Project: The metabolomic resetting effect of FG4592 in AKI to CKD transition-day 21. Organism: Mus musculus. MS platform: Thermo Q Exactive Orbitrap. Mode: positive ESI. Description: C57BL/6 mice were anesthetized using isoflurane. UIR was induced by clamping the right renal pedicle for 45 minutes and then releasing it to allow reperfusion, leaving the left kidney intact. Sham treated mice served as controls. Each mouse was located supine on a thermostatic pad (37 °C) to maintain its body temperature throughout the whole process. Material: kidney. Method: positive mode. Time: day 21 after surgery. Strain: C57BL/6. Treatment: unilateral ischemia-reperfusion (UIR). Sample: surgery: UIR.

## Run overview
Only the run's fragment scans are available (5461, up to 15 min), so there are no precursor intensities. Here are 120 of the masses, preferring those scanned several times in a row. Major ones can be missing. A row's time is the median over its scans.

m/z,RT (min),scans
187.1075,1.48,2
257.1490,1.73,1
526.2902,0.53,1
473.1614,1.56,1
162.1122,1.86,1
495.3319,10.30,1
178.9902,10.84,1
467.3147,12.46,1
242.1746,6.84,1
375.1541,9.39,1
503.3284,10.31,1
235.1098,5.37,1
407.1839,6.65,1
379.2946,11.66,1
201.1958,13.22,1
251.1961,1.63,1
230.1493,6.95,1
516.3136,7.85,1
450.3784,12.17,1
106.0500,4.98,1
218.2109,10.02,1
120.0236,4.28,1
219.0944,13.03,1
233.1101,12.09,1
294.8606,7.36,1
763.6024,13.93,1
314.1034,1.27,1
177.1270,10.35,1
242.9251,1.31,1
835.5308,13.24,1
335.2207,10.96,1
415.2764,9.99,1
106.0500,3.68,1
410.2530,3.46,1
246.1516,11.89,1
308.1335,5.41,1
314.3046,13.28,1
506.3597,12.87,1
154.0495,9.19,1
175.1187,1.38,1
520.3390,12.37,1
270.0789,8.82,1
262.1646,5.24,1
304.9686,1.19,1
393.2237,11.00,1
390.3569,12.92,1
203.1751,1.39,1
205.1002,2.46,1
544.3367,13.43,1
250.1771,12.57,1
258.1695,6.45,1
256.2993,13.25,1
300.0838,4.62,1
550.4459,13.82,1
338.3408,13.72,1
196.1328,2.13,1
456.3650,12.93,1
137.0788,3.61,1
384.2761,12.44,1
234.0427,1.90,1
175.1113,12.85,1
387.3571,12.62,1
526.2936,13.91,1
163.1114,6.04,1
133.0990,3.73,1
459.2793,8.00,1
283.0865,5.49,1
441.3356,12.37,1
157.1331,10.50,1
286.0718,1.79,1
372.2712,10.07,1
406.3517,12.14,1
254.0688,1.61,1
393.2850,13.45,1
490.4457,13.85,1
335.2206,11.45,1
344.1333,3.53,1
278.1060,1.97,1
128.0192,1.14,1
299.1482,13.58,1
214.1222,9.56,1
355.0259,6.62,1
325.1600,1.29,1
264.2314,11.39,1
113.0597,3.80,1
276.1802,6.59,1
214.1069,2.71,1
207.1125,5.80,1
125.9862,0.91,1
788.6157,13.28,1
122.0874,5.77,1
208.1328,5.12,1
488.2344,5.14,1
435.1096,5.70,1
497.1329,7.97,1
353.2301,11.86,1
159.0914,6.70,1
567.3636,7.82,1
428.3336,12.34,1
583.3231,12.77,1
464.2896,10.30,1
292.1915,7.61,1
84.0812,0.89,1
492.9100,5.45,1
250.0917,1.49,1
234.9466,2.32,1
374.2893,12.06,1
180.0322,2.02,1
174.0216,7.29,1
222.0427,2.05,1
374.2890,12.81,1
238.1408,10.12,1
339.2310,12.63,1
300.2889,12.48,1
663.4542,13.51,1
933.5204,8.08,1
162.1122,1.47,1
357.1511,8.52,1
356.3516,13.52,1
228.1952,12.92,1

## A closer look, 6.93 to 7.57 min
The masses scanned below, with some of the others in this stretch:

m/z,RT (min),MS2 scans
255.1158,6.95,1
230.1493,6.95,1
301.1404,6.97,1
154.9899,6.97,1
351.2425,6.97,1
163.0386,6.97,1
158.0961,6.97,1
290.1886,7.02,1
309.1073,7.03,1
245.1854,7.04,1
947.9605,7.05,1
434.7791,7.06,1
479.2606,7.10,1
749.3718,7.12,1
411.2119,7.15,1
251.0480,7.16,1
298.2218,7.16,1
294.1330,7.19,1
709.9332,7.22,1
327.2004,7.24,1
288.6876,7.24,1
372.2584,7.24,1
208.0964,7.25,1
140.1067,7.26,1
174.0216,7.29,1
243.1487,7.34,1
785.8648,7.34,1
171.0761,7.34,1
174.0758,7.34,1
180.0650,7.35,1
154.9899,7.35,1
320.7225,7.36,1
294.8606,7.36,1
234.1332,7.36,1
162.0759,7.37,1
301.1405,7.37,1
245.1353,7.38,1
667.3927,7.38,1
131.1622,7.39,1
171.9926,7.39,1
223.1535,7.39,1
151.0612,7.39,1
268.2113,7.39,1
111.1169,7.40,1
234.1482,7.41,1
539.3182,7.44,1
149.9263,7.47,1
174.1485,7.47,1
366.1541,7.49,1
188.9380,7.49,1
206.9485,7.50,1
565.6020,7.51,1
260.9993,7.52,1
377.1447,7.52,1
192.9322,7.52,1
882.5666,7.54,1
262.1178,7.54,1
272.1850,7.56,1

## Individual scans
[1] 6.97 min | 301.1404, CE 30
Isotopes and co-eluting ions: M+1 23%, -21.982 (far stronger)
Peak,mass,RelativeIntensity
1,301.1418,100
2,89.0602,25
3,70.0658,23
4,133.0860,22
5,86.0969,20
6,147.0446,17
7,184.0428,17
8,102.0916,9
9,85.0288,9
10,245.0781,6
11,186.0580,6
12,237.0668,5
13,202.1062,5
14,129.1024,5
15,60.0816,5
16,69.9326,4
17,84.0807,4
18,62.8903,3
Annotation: Mass differences fit C4H8 to 245.0781. Small ions: 133.0860 C6H13O3+, 129.1024 C6H13N2O+, 102.0916 C5H12NO+, 89.0602 C4H9O2+, 86.0969 C5H12N+, 85.0288 C4H5O2+, 84.0807 C5H10N+, 70.0658 C4H8N+. No formula scored well. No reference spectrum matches.

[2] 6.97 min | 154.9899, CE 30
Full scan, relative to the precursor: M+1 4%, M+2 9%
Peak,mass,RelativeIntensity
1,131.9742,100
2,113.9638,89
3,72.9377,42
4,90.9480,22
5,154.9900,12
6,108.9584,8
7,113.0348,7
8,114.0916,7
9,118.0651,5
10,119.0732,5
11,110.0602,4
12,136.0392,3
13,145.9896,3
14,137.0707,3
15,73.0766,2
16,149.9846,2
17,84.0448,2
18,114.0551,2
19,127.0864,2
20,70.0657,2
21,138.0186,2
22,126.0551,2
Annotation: Likely inorganic or metal-containing ion.

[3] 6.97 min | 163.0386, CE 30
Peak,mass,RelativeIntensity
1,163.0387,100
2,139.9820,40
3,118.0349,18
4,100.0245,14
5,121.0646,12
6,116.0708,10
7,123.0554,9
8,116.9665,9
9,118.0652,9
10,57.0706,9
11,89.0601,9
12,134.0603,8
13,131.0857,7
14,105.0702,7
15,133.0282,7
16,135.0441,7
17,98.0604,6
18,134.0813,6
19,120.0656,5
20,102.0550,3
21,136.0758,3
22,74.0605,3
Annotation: Best ion formula, uncertain: C9H7O3+. Another ion of the same compound would help confirm this. The spectrum may be mixed.

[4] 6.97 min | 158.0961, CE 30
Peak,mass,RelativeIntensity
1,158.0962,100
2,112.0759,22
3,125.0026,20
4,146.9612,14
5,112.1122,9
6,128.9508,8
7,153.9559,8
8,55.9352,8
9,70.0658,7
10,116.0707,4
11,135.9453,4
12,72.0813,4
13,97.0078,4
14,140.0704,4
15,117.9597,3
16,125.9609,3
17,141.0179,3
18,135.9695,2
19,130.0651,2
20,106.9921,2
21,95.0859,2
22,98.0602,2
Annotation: Small ions: 130.0651 C9H8N+, 95.0859 C7H11+, 70.0658 C4H8N+. No formula scored well. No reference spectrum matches. The spectrum may be mixed.

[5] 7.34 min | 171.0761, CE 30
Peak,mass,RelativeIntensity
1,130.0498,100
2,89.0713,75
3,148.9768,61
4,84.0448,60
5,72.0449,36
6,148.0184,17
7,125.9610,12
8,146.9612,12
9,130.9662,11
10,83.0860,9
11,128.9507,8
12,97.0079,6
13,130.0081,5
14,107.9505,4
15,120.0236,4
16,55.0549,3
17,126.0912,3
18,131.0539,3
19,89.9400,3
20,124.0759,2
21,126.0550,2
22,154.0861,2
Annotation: [M+H-H2O]+ of C7H12N2O4; best candidate, uncertain: Aceglutamide, CC(=O)NC(CCC(N)=O)C(=O)O. The spectrum may be mixed.
Assigned peaks: 72.0449 C3H6NO+ (C4H5NO2 lost); 83.0860 C6H11+ (CN2O3 lost); 84.0448 C4H6NO+ (C3H5NO2 lost); 89.0713 C3H9N2O+ (C4H2O2 lost); 130.0498 C5H8NO3+ (C2H3N lost)
Chance of each structure for C7H12N2O4 [M+H-H2O]+: Aceglutamide, CC(=O)NC(CCC(N)=O)C(=O)O, p=0.55; other, p=0.45

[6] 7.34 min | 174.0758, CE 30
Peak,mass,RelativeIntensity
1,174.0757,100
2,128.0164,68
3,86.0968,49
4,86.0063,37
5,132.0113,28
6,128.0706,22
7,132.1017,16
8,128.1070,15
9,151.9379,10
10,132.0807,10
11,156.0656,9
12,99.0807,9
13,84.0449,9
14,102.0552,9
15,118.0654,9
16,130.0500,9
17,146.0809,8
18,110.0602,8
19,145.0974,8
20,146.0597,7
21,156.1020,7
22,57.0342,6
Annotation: Best ion formula, uncertain: C7H12NO4+. The spectrum may be mixed.

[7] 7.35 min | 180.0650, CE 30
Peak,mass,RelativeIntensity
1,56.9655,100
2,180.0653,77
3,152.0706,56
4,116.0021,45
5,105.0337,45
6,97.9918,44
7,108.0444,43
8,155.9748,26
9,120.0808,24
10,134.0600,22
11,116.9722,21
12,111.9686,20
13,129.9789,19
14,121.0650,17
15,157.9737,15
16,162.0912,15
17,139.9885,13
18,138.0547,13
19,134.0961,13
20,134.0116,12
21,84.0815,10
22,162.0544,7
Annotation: C9H10NO3+; most likely C9H9NO3 as [M+H]+. No structure assigned. The spectrum may be mixed.

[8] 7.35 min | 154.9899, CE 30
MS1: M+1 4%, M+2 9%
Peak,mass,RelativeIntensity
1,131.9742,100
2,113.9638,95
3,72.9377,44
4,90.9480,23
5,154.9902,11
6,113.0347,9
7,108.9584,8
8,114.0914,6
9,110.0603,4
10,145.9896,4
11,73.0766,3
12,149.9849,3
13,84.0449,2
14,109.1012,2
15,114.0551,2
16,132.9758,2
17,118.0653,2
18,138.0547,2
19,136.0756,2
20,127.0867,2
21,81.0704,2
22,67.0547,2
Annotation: Likely inorganic or metal-containing ion.

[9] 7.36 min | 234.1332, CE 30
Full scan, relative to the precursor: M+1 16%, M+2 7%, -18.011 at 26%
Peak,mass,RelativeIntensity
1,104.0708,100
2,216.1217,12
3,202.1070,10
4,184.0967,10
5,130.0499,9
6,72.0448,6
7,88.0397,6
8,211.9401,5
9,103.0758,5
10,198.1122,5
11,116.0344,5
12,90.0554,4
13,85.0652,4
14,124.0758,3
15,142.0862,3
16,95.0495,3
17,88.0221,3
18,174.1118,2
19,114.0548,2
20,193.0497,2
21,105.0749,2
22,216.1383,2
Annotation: [M+H]+ of C10H19NO5; best candidate, uncertain: Methyl pantothenate, COC(=O)CCNC(=O)C(O)C(C)(C)CO. Likely class: Carboxylic acids and derivatives.
Assigned peaks: 72.0448 C3H6NO+; 85.0652 C5H9O+; 88.0397 C3H6NO2+; 90.0554 C3H8NO2+; 103.0758 C5H11O2+; 104.0708 C4H10NO2+; 116.0344 C4H6NO3+; 130.0499 C5H8NO3+; 184.0967 C9H14NO3+; 198.1122 C10H16NO3+ (2 H2O lost); 202.1070 C9H16NO4+ (CH4O lost)
Chance of each structure for C10H19NO5 [M+H]+: Methyl pantothenate, COC(=O)CCNC(=O)C(O)C(C)(C)CO, p=0.64; other, p=0.36

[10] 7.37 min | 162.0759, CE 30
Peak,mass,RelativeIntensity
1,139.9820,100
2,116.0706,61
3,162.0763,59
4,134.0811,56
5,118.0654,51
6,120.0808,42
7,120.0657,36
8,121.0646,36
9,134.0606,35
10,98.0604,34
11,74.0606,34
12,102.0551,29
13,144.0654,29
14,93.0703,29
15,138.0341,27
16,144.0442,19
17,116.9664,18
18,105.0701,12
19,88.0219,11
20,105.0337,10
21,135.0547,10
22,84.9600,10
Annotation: C6H12NO4+; most likely C6H11NO4 as [M+H]+. No structure assigned. The spectrum may be mixed.

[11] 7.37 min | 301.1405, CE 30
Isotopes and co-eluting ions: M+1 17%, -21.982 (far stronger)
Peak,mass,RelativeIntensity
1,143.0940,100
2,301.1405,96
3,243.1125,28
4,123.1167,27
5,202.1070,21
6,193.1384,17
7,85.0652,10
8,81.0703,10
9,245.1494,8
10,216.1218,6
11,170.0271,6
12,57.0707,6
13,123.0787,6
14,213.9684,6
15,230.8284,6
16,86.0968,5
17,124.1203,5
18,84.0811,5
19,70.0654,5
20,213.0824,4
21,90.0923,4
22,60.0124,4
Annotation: Composition C16H22NaO4+; not identified further. Another ion of the same compound would help confirm this. Much of the strong signal is not assigned to this ion.

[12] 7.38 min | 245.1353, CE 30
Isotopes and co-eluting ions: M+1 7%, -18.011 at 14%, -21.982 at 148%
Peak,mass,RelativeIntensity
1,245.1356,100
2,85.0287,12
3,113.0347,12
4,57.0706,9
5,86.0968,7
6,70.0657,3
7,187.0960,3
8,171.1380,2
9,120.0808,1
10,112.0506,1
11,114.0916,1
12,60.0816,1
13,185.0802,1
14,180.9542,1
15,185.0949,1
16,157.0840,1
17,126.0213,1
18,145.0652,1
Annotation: Small ions: 120.0808 C8H10N+, 112.0506 C4H6N3O+. No formula scored well. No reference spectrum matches.

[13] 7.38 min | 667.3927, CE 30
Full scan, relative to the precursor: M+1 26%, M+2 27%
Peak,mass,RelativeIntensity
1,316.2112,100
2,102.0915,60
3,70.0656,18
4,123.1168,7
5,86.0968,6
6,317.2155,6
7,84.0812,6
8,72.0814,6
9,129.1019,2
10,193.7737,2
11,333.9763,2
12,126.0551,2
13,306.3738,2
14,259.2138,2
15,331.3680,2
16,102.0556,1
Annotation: Small ions: 123.1168 C9H15+, 102.0915 C5H12NO+, 86.0968 C5H12N+, 84.0812 C5H10N+, 72.0814 C4H10N+, 70.0656 C4H8N+. No formula scored well. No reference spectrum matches.

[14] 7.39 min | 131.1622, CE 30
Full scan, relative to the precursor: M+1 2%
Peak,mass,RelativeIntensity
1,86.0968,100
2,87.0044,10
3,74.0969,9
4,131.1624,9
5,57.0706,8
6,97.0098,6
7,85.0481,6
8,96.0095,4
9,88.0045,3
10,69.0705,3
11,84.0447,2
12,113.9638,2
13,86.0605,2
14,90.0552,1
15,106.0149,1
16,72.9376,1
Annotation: Best ion formula, uncertain: C8H20N+. What was isolated is the M+1 isotope of that ion.

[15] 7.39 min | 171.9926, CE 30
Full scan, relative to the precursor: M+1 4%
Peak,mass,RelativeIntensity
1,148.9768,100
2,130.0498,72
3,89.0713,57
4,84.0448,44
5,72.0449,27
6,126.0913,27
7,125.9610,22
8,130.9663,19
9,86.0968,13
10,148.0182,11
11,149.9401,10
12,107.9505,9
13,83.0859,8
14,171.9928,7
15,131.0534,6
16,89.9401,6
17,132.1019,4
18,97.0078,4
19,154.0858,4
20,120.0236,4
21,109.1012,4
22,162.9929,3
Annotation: No formula scored well. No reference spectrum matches.

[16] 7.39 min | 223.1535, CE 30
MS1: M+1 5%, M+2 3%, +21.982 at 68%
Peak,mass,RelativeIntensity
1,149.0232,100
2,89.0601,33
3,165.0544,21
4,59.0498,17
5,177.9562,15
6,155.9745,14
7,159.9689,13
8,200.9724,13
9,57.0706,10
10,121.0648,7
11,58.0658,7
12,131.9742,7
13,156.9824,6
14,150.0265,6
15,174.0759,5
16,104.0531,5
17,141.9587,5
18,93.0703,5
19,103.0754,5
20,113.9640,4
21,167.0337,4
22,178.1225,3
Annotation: C10H23O5+; most likely C10H22O5 as [M+H]+. No structure assigned. Much of the strong signal is not assigned to this ion.

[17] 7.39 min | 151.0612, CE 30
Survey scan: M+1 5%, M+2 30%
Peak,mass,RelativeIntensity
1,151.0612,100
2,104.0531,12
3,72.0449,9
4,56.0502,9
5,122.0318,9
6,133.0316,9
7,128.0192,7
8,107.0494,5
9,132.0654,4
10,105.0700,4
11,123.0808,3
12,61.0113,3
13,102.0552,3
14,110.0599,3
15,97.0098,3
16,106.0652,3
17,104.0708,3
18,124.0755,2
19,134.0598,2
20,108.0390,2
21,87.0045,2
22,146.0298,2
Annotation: Best ion formula, uncertain: C5H12NO2S+. What was isolated is the M+1 isotope of that ion.

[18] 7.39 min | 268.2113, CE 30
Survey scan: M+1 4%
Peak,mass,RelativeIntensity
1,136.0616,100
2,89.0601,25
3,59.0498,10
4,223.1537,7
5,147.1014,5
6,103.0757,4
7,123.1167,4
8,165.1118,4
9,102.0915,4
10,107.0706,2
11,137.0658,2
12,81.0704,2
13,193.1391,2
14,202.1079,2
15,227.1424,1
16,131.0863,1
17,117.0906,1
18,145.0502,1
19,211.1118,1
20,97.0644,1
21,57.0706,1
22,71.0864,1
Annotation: Best ion formula, uncertain: C12H30NO5+. This spectrum alone may not be enough to confirm it.
Assigned peaks: 59.0498 C3H7O+; 89.0601 C4H9O2+; 103.0757 C5H11O2+; 123.1167 C9H15+; 147.1014 C7H15O3+; 165.1118 C7H17O4+; 223.1537 C10H23O5+ (C2H7N lost)

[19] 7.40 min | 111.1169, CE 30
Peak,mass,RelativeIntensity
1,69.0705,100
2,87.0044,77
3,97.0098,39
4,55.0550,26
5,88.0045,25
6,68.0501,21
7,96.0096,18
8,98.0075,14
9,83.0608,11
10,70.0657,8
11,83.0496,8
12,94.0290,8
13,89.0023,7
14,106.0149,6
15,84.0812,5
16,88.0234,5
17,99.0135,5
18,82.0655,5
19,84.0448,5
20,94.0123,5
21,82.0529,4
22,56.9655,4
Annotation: Best ion formula, uncertain: C8H15+. Much of the strong signal is not assigned to this ion. The spectrum may be mixed.

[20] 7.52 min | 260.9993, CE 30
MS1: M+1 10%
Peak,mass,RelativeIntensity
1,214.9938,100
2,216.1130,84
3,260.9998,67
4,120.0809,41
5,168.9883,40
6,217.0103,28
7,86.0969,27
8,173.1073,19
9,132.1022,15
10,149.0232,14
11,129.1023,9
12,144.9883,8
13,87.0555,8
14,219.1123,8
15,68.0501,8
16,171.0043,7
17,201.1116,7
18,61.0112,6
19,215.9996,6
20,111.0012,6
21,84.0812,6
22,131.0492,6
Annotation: Mass differences fit CO2 to 217.0103, CH2O2 to 214.9938. Small ions: 149.0232 C8H5O3+. No formula scored well. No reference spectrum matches.

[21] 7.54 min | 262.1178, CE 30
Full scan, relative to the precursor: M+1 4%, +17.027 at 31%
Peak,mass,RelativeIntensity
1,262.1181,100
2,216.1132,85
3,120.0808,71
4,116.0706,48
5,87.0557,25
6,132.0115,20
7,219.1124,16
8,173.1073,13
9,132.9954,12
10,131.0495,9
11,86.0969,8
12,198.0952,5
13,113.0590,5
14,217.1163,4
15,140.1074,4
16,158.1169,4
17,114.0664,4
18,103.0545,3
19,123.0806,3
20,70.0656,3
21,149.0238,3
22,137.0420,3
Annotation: C13H16N3O3+; most likely C13H15N3O3 as [M+H]+. No structure assigned.
Assigned peaks: 86.0969 C5H12N+; 87.0557 C3H7N2O+; 114.0664 C4H8N3O+; 116.0706 C5H10NO2+; 120.0808 C8H10N+; 131.0495 C9H7O+; 173.1073 C11H13N2+ (C2H3NO3 lost); 216.1132 C12H14N3O+ (CH2O2 lost); 219.1124 C12H15N2O2+ (HNCO lost); 262.1181 C13H16N3O3+ precursor

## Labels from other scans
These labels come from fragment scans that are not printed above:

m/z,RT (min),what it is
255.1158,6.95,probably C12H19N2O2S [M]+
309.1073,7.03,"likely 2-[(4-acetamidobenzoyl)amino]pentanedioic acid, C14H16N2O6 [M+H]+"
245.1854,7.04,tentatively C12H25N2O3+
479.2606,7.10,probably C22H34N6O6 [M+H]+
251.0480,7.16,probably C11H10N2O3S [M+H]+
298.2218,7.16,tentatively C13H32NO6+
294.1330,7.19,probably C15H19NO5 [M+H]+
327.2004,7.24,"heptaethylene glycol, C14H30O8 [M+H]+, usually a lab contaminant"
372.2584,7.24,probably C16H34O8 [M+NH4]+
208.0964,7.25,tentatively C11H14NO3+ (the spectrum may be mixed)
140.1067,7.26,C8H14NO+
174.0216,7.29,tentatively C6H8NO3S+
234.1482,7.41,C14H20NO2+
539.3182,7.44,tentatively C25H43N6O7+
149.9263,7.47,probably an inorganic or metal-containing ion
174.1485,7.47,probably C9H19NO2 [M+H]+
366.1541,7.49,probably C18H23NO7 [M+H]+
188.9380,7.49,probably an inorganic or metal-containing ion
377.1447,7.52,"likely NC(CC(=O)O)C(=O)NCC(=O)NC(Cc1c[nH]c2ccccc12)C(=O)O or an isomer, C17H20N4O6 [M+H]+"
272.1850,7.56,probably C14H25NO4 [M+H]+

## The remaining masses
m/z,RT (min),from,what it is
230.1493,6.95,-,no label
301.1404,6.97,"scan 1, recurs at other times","no label (perhaps background, or a peak's tail)"
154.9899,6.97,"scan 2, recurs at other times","probably an inorganic or metal-containing ion (perhaps background, or a peak's tail)"
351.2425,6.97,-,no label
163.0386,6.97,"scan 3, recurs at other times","tentatively C9H7O3+ (the spectrum may be mixed) (perhaps background, or a peak's tail)"
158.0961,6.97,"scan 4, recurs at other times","no label (perhaps background, or a peak's tail)"
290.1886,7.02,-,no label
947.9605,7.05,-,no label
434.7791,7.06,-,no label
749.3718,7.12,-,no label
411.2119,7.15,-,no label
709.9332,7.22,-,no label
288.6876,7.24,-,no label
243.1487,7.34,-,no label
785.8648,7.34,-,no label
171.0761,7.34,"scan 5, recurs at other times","tentatively Aceglutamide, C7H12N2O4 [M+H-H2O]+ (the spectrum may be mixed) (perhaps background, or a peak's tail)"
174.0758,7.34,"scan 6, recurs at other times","tentatively C7H12NO4+ (the spectrum may be mixed) (perhaps background, or a peak's tail)"
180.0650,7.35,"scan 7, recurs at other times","probably C9H9NO3 [M+H]+ (the spectrum may be mixed) (perhaps background, or a peak's tail)"
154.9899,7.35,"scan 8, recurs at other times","probably an inorganic or metal-containing ion (perhaps background, or a peak's tail)"
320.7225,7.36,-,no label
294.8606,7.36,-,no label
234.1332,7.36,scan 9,"tentatively Methyl pantothenate, C10H19NO5 [M+H]+"
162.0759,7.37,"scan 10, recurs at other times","probably C6H11NO4 [M+H]+ (the spectrum may be mixed) (perhaps background, or a peak's tail)"
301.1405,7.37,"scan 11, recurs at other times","probably C16H22NaO4+ (the spectrum may be mixed) (perhaps background, or a peak's tail)"
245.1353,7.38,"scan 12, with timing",probably [M+Na]+ of the molecule that gives 223.1535 (C10H22O5)
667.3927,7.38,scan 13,no label
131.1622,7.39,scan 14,perhaps an isotope peak of C8H20N+
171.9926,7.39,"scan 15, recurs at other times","no label (perhaps background, or a peak's tail)"
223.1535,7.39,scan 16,probably C10H22O5 [M+H]+ (the spectrum may be mixed)
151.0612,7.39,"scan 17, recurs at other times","perhaps an isotope peak of C5H12NO2S+ (perhaps background, or a peak's tail)"
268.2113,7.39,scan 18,tentatively C12H30NO5+
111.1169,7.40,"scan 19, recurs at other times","tentatively C8H15+ (the spectrum may be mixed) (perhaps background, or a peak's tail)"
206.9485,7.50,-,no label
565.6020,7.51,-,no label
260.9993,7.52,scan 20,no label
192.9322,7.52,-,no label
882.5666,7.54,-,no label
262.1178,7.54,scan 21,probably C13H15N3O3 [M+H]+

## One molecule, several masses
- At 7.39 min, 2 masses probably come from one molecule, C10H22O5: 223.1535 [M+H]+ and 245.1353 [M+Na]+.